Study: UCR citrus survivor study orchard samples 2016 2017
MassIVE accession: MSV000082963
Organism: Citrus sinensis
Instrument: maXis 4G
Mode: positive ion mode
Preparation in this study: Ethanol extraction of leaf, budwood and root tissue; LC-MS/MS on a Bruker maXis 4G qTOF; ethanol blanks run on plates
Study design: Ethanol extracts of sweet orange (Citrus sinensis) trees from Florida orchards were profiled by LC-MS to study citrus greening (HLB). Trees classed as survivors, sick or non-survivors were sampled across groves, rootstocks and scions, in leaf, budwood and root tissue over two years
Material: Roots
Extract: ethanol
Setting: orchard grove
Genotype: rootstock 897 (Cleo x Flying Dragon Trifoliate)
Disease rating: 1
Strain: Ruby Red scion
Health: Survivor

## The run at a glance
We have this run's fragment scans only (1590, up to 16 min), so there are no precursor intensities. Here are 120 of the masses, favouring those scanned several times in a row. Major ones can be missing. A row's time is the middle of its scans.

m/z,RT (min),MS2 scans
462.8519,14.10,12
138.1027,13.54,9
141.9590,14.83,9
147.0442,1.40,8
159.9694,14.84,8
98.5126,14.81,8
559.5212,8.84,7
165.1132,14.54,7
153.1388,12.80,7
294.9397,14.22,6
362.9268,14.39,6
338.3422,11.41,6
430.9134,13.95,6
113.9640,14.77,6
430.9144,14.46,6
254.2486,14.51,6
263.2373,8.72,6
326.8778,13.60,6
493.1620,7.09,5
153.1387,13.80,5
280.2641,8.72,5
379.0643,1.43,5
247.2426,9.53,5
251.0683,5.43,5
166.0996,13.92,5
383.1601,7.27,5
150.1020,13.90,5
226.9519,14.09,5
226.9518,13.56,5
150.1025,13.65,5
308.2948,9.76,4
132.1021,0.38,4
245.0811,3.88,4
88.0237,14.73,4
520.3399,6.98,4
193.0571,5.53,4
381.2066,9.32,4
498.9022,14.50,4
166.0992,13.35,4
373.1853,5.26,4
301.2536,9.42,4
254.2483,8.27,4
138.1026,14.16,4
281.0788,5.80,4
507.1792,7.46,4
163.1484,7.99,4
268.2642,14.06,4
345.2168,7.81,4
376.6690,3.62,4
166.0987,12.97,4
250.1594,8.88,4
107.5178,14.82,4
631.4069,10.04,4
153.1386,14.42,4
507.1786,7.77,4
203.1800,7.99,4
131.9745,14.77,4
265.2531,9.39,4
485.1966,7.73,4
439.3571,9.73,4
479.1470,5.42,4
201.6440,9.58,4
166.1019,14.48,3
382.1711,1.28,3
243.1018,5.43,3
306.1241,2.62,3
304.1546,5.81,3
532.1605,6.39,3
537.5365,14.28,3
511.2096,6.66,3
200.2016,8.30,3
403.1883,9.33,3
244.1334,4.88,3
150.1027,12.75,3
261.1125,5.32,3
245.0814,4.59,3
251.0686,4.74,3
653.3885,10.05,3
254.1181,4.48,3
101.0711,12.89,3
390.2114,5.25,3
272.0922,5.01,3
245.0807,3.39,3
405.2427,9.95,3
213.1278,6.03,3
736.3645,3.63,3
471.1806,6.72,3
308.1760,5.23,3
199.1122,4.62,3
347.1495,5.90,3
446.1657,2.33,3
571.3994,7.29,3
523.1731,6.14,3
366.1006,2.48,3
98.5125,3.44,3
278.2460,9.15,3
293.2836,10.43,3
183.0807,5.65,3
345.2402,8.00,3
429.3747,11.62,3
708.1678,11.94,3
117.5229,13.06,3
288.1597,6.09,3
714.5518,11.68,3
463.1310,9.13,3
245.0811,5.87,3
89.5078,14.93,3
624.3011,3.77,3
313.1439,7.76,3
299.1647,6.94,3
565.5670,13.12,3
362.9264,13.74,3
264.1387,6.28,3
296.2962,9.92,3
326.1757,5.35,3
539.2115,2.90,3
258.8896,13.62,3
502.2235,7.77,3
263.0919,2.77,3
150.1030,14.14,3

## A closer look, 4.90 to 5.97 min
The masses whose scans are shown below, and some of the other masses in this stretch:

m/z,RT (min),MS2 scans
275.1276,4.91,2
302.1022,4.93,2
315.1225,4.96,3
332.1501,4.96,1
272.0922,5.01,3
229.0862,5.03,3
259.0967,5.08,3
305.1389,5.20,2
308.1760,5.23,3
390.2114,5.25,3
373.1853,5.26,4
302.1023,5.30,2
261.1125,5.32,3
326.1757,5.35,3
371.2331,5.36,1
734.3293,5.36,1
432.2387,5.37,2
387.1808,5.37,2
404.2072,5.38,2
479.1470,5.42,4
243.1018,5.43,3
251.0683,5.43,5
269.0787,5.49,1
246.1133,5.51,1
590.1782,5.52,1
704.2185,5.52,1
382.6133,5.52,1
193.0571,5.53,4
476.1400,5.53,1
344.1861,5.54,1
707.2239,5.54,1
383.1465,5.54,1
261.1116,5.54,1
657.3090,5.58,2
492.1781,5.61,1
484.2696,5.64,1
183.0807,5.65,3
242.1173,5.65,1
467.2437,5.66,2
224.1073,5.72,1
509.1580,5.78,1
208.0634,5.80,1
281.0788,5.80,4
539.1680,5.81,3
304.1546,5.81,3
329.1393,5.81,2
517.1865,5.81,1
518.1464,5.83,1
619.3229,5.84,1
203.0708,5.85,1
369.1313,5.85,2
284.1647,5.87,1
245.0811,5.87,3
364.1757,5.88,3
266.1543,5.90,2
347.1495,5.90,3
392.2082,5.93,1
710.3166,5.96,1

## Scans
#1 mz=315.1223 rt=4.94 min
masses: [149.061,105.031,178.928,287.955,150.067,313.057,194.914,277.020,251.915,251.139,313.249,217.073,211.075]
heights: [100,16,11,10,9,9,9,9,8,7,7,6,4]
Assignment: [M+H]+ of C18H18O5, probably Diethylene glycol dibenzoate, O=C(OCCOCCOC(=O)c1ccccc1)c1ccccc1.

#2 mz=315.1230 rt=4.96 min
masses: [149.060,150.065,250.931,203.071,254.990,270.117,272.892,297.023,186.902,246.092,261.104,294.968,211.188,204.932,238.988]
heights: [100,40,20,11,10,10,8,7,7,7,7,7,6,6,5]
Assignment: Tentative composition C18H19O5+. Estimated probability 0.81.
Peaks: 149.060 = C9H9O2+; 203.071 = C12H11O3+

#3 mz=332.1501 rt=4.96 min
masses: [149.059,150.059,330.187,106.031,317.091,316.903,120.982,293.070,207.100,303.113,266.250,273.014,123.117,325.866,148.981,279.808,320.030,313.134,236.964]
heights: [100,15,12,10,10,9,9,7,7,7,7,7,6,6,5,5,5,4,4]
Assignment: Ion formula C18H22NO5+; adduct and structure open. This scan alone may not settle the call. Estimated probability 0.95.
Peaks: 123.117 = C9H15+; 149.059 = C9H9O2+; 207.100 = C12H15O3+

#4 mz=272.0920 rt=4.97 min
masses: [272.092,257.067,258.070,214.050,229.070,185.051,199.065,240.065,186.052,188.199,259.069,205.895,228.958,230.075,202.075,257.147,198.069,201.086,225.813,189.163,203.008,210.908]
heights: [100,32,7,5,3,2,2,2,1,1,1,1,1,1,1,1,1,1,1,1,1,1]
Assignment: Ion formula C15H14NO4+; adduct and structure open. This scan alone may not settle the call. Estimated probability 0.96.
Peaks: 214.050 = C12H8NO3+ loss of C3H6O; 240.065 = C14H10NO3+ loss of CH4O; 272.092 = C15H14NO4+ precursor

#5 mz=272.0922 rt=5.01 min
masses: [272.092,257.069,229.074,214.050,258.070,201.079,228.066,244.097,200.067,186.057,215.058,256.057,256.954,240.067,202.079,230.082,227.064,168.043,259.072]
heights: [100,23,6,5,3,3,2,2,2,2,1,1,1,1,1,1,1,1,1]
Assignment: Ion formula C15H14NO4+; adduct and structure open. Estimated probability 1.00.
Peaks: 214.050 = C12H8NO3+ loss of C3H6O; 228.066 = C13H10NO3+ loss of C2H4O; 244.097 = C14H14NO3+ loss of CO; 272.092 = C15H14NO4+ precursor

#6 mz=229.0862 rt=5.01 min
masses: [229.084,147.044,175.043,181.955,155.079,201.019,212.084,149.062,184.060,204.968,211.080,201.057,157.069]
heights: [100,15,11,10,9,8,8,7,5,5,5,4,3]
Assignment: C14H13O3+; most likely C14H12O3 as [M+H]+. No structure assigned.

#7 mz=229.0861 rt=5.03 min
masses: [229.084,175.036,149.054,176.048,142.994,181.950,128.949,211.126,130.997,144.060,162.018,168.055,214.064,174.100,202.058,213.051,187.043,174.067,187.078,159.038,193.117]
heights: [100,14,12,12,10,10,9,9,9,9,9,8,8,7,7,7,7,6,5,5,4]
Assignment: Tentative composition C14H13O3+.

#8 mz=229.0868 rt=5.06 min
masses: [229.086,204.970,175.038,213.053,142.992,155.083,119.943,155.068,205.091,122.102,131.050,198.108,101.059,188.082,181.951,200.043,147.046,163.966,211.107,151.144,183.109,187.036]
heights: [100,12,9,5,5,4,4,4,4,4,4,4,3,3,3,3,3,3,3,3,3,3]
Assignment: Tentative composition C14H13O3+.

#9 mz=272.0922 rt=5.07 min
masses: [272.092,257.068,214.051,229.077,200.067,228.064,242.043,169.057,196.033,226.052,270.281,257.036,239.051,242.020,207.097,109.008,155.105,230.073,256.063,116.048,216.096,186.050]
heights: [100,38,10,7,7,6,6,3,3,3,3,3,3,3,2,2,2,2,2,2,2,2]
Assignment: C15H14NO4+; most likely C15H13NO4 as [M+H]+. No structure assigned. Estimated probability 0.85.
Peaks: 116.048 = C8H6N+; 214.051 = C12H8NO3+ loss of C3H6O; 228.064 = C13H10NO3+ loss of C2H4O; 242.043 = C13H8NO4+ loss of C2H6; 272.092 = C15H14NO4+ precursor

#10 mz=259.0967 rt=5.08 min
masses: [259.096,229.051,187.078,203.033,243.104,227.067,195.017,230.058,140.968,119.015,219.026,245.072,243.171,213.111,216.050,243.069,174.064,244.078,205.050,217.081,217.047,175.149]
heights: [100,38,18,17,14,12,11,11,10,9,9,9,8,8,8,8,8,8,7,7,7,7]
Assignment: C15H15O4+; most likely C15H14O4 as [M+H]+. No structure assigned.

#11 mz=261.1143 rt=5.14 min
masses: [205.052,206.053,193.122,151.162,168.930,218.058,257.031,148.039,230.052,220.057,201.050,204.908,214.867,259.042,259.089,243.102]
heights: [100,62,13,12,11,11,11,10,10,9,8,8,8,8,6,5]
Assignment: Ion formula C15H17O4+; adduct and structure open. This scan alone may not settle the call.

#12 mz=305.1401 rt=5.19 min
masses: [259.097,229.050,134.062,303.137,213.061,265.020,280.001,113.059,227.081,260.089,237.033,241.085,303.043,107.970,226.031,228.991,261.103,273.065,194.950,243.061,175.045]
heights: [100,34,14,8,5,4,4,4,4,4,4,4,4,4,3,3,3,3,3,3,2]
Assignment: C17H21O5+; most likely C17H20O5 as [M+H]+. No structure assigned. This scan alone may not settle the call. Estimated probability 0.81.
Peaks: 113.059 = C6H9O2+; 259.097 = C15H15O4+ loss of C2H6O

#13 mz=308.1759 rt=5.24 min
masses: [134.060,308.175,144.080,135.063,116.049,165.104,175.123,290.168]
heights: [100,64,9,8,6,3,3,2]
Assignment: [M+H]+ of C19H21N3O, probably Evodiamide, CNc1ccccc1C(=O)N(C)CCc1c[nH]c2ccccc12. Estimated probability 0.74.
Structure candidates for C19H21N3O [M+H]+, most likely first: Evodiamide, CNc1ccccc1C(=O)N(C)CCc1c[nH]c2ccccc12 74%; none of these 26%
Peaks: 116.049 = C8H6N+ from *c1c[nH]c2ccccc12; 134.060 = C8H8NO+ from *C(=O)c1ccccc1NC; 144.080 = C10H10N+ from *CCc1c[nH]c2ccccc12; 308.175 = C19H22N3O+ precursor

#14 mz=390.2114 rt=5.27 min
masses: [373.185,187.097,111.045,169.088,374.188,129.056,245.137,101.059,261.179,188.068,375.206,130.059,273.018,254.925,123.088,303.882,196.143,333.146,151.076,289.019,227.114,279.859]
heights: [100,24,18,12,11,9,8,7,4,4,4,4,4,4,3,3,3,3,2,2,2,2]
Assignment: C18H32NO8+; most likely C18H28O8 as [M+NH4]+. No structure assigned. Estimated probability 0.95.
Structure candidates for C18H28O8 [M+NH4]+, most likely first: O=C1CCCCC(=O)OCCCOC(=O)CCCCC(=O)OCCCO1 (in silico) 9%; CC1COC(=O)CCCCC(=O)OC(C)COC(=O)CCCCC(=O)O1 (in silico) 5%; CC1COC(=O)CCCCC(=O)OCC(C)OC(=O)CCCCC(=O)O1 (in silico) 3%; none of these 83%
Peaks: 101.059 = C5H9O2+; 111.045 = C6H7O2+; 187.097 = C9H15O4+; 245.137 = C12H21O5+; 373.185 = C18H29O8+ loss of NH3

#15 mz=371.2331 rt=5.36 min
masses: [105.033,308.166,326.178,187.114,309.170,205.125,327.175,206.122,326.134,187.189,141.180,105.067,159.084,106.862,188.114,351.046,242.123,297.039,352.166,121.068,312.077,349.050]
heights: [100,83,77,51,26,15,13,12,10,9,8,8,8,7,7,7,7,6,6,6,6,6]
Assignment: Tentative composition C22H31N2O3+. This scan alone may not settle the call. Estimated probability 0.80.
Peaks: 105.033 = C7H5O+; 105.067 = C3H9N2O2+; 308.166 = C20H22NO2+

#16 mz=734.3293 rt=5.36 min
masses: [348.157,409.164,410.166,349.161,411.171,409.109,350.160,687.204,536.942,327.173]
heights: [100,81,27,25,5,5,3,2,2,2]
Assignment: Tentative formulas, best first: C44H48NO9+, score 0.09.

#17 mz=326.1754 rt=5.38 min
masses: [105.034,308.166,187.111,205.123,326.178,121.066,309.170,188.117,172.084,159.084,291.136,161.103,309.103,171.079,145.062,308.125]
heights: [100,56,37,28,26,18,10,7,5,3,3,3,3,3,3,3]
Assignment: Ion formula C20H24NO3+; adduct and structure open. Estimated probability 1.00.
Peaks: 105.034 = C7H5O+; 121.066 = C8H9O+; 187.111 = C13H15O+; 205.123 = C13H17O2+; 308.166 = C20H22NO2+ loss of H2O; 326.178 = C20H24NO3+ precursor

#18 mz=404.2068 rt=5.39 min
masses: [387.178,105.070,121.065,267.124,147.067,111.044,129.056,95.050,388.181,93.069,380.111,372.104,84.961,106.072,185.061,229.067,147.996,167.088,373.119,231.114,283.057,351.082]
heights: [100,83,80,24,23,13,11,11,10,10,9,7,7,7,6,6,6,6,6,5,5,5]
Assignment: Ion formula C22H30NO6+; adduct and structure open. Estimated probability 1.00.
Peaks: 93.069 = C7H9+; 95.050 = C6H7O+; 105.070 = C8H9+; 111.044 = C6H7O2+; 121.065 = C8H9O+; 267.124 = C14H19O5+; 387.178 = C22H27O6+ loss of NH3

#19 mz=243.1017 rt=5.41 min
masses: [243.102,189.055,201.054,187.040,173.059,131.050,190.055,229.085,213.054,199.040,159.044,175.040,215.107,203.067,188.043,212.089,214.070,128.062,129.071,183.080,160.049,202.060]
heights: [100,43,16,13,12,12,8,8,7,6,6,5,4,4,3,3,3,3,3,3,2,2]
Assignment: Ion formula C15H15O3+; adduct and structure open. Estimated probability 1.00. Likely class: Coumarins and derivatives.
Peaks: 129.071 = C10H9+; 131.050 = C9H7O+; 159.044 = C10H7O2+ loss of C5H8O; 173.059 = C11H9O2+ loss of C4H6O; 175.040 = C10H7O3+ loss of C5H8; 183.080 = C13H11O+ loss of C2H4O2; 187.040 = C11H7O3+ loss of C4H8; 189.055 = C11H9O3+ loss of C4H6; 199.040 = C12H7O3+ loss of C3H8; 201.054 = C12H9O3+ loss of C3H6; 213.054 = C13H9O3+ loss of C2H6; 215.107 = C14H15O2+ loss of CO; 229.085 = C14H13O3+ loss of CH2; 243.102 = C15H15O3+ precursor

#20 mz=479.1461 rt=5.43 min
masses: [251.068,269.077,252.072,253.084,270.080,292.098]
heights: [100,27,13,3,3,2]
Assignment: Ion formula C28H24NaO6+; adduct and structure open. Estimated probability 0.99. Likely class: Coumarins and derivatives.
Peaks: 269.077 = C14H14NaO4+

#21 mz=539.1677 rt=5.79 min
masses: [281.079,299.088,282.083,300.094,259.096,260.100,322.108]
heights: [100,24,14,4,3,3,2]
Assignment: Ion formula C30H28NaO8+; adduct and structure open. Estimated probability 0.99.

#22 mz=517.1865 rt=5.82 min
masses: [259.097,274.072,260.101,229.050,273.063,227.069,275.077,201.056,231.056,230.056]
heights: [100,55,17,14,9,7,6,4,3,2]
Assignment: Tentative composition C30H29O8+. Another ion of the same compound would help confirm this. Estimated probability 0.78.
Peaks: 201.056 = C12H9O3+; 227.069 = C14H11O3+; 229.050 = C13H9O4+; 259.097 = C15H15O4+

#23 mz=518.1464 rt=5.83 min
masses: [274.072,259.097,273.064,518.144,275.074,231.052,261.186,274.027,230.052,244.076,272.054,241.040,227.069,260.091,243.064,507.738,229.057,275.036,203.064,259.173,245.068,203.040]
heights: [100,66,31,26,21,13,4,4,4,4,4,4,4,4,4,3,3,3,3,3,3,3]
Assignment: Tentative formulas, best first: C25H28NO9S+, score 0.12.

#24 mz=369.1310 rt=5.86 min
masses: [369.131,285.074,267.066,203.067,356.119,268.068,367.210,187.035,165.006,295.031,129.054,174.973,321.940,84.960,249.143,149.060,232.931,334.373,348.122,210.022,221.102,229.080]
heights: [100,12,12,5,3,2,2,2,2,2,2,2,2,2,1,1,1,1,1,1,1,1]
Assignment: Ion formula C19H22NaO6+; adduct and structure open. Estimated probability 0.91. Likely class: Coumarins and derivatives.
Peaks: 129.054 = C6H9O3+; 149.060 = C9H9O2+; 187.035 = C9H8NaO3+; 203.067 = C10H12NaO3+; 221.102 = C9H17O6+; 267.066 = C16H11O4+; 369.131 = C19H22NaO6+ precursor

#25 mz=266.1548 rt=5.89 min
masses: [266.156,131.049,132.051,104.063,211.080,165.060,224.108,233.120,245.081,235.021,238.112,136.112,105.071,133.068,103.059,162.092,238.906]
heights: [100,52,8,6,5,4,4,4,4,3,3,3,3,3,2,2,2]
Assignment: Ion formula C18H20NO+; adduct and structure open. This scan alone may not settle the call. Estimated probability 0.96.
Peaks: 105.071 = C8H9+; 131.049 = C9H7O+; 136.112 = C9H14N+; 162.092 = C10H12NO+; 224.108 = C15H14NO+ loss of C3H6; 266.156 = C18H20NO+ precursor

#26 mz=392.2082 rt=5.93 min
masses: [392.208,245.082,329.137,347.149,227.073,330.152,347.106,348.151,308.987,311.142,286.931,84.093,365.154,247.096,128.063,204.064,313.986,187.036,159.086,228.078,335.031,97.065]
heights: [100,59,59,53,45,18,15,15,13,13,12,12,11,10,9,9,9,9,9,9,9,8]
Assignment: Tentative composition C21H30NO6+. This scan alone may not settle the call.

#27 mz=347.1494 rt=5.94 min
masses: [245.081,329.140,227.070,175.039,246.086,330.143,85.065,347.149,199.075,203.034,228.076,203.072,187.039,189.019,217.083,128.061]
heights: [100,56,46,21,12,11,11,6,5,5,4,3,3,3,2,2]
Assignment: Ion formula C19H23O6+; adduct and structure open. Estimated probability 1.00. Likely class: Coumarins and derivatives.
Peaks: 85.065 = C5H9O+; 175.039 = C10H7O3+; 199.075 = C13H11O2+; 203.034 = C11H7O4+; 227.070 = C14H11O3+; 245.081 = C14H13O4+; 329.140 = C19H21O5+ loss of H2O; 347.149 = C19H23O6+ precursor

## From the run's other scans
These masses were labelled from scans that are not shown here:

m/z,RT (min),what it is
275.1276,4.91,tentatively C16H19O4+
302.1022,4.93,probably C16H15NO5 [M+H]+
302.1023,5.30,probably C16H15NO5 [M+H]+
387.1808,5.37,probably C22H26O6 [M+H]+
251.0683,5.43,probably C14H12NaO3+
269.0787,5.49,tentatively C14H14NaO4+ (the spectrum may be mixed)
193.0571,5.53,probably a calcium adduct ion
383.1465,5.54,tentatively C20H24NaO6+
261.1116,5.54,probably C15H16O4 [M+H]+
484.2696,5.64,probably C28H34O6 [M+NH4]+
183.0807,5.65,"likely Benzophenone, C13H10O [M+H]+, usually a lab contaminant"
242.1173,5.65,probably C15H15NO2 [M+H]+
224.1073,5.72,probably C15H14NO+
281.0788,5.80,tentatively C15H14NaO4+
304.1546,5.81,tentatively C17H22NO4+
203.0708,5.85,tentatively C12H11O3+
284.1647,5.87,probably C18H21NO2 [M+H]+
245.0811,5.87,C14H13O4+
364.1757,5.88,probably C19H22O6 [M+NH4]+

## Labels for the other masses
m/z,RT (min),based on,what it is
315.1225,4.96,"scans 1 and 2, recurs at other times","likely Diethylene glycol dibenzoate, C18H18O5 [M+H]+, usually a lab contaminant (perhaps background, or a peak's tail)"
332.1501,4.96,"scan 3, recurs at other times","probably C18H22NO5+ (perhaps background, or a peak's tail)"
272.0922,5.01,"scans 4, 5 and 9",probably C15H13NO4 [M+H]+
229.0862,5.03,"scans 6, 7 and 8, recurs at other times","probably C14H12O3 [M+H]+ (perhaps background, or a peak's tail)"
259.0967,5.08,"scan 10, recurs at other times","probably C15H14O4 [M+H]+ (perhaps background, or a peak's tail)"
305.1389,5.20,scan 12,probably C17H20O5 [M+H]+
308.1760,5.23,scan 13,"likely Evodiamide, C19H21N3O [M+H]+"
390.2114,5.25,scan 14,probably C18H28O8 [M+NH4]+
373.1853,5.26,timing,probably [M+H]+ of the molecule that gives 390.2114 (C18H28O8)
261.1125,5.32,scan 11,probably C15H17O4+
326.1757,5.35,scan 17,C20H24NO3+
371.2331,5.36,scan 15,tentatively C22H31N2O3+
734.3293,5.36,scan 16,unlabelled
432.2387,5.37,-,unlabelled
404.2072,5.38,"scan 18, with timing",probably [M+NH4]+ of the molecule that gives 387.1808 (C22H26O6)
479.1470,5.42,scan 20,C28H24NaO6+
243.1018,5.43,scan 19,C15H15O3+
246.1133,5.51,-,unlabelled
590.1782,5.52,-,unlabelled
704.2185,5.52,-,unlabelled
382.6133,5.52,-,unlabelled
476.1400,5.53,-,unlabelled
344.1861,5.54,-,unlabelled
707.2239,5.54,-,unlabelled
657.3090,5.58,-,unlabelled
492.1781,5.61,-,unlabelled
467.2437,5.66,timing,probably [M+H]+ of the molecule that gives 484.2696 (C28H34O6)
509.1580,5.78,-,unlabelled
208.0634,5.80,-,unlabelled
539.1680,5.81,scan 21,C30H28NaO8+
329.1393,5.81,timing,probably [M+H-H2O]+ of the molecule that gives 364.1757 (C19H22O6)
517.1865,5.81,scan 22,tentatively C30H29O8+
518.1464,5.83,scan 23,unlabelled
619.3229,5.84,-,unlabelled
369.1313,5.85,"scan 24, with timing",probably [M+Na]+ of the molecule that gives 364.1757 (C19H22O6)
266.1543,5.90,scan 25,probably C18H20NO+
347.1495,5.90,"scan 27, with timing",probably [M+H]+ of the molecule that gives 364.1757 (C19H22O6)
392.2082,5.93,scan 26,tentatively C21H30NO6+
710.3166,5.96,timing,probably [2M+NH4]+ of the molecule that gives 364.1757 (C19H22O6)

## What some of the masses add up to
- At 5.25 min, 2 masses probably come from one molecule, C18H28O8: 390.2114 [M+NH4]+ and 373.1853 [M+H]+.
- At 5.37 min, 2 masses probably come from one molecule, C22H26O6: 387.1808 [M+H]+ and 404.2072 [M+NH4]+.
- At 5.64 min, 2 masses probably come from one molecule, C28H34O6: 484.2696 [M+NH4]+ and 467.2437 [M+H]+.
- At 5.88 min, 5 masses probably come from one molecule, C19H22O6: 364.1757 [M+NH4]+, 347.1495 [M+H]+, 369.1313 [M+Na]+, 329.1393 [M+H-H2O]+ and 710.3166 [2M+NH4]+.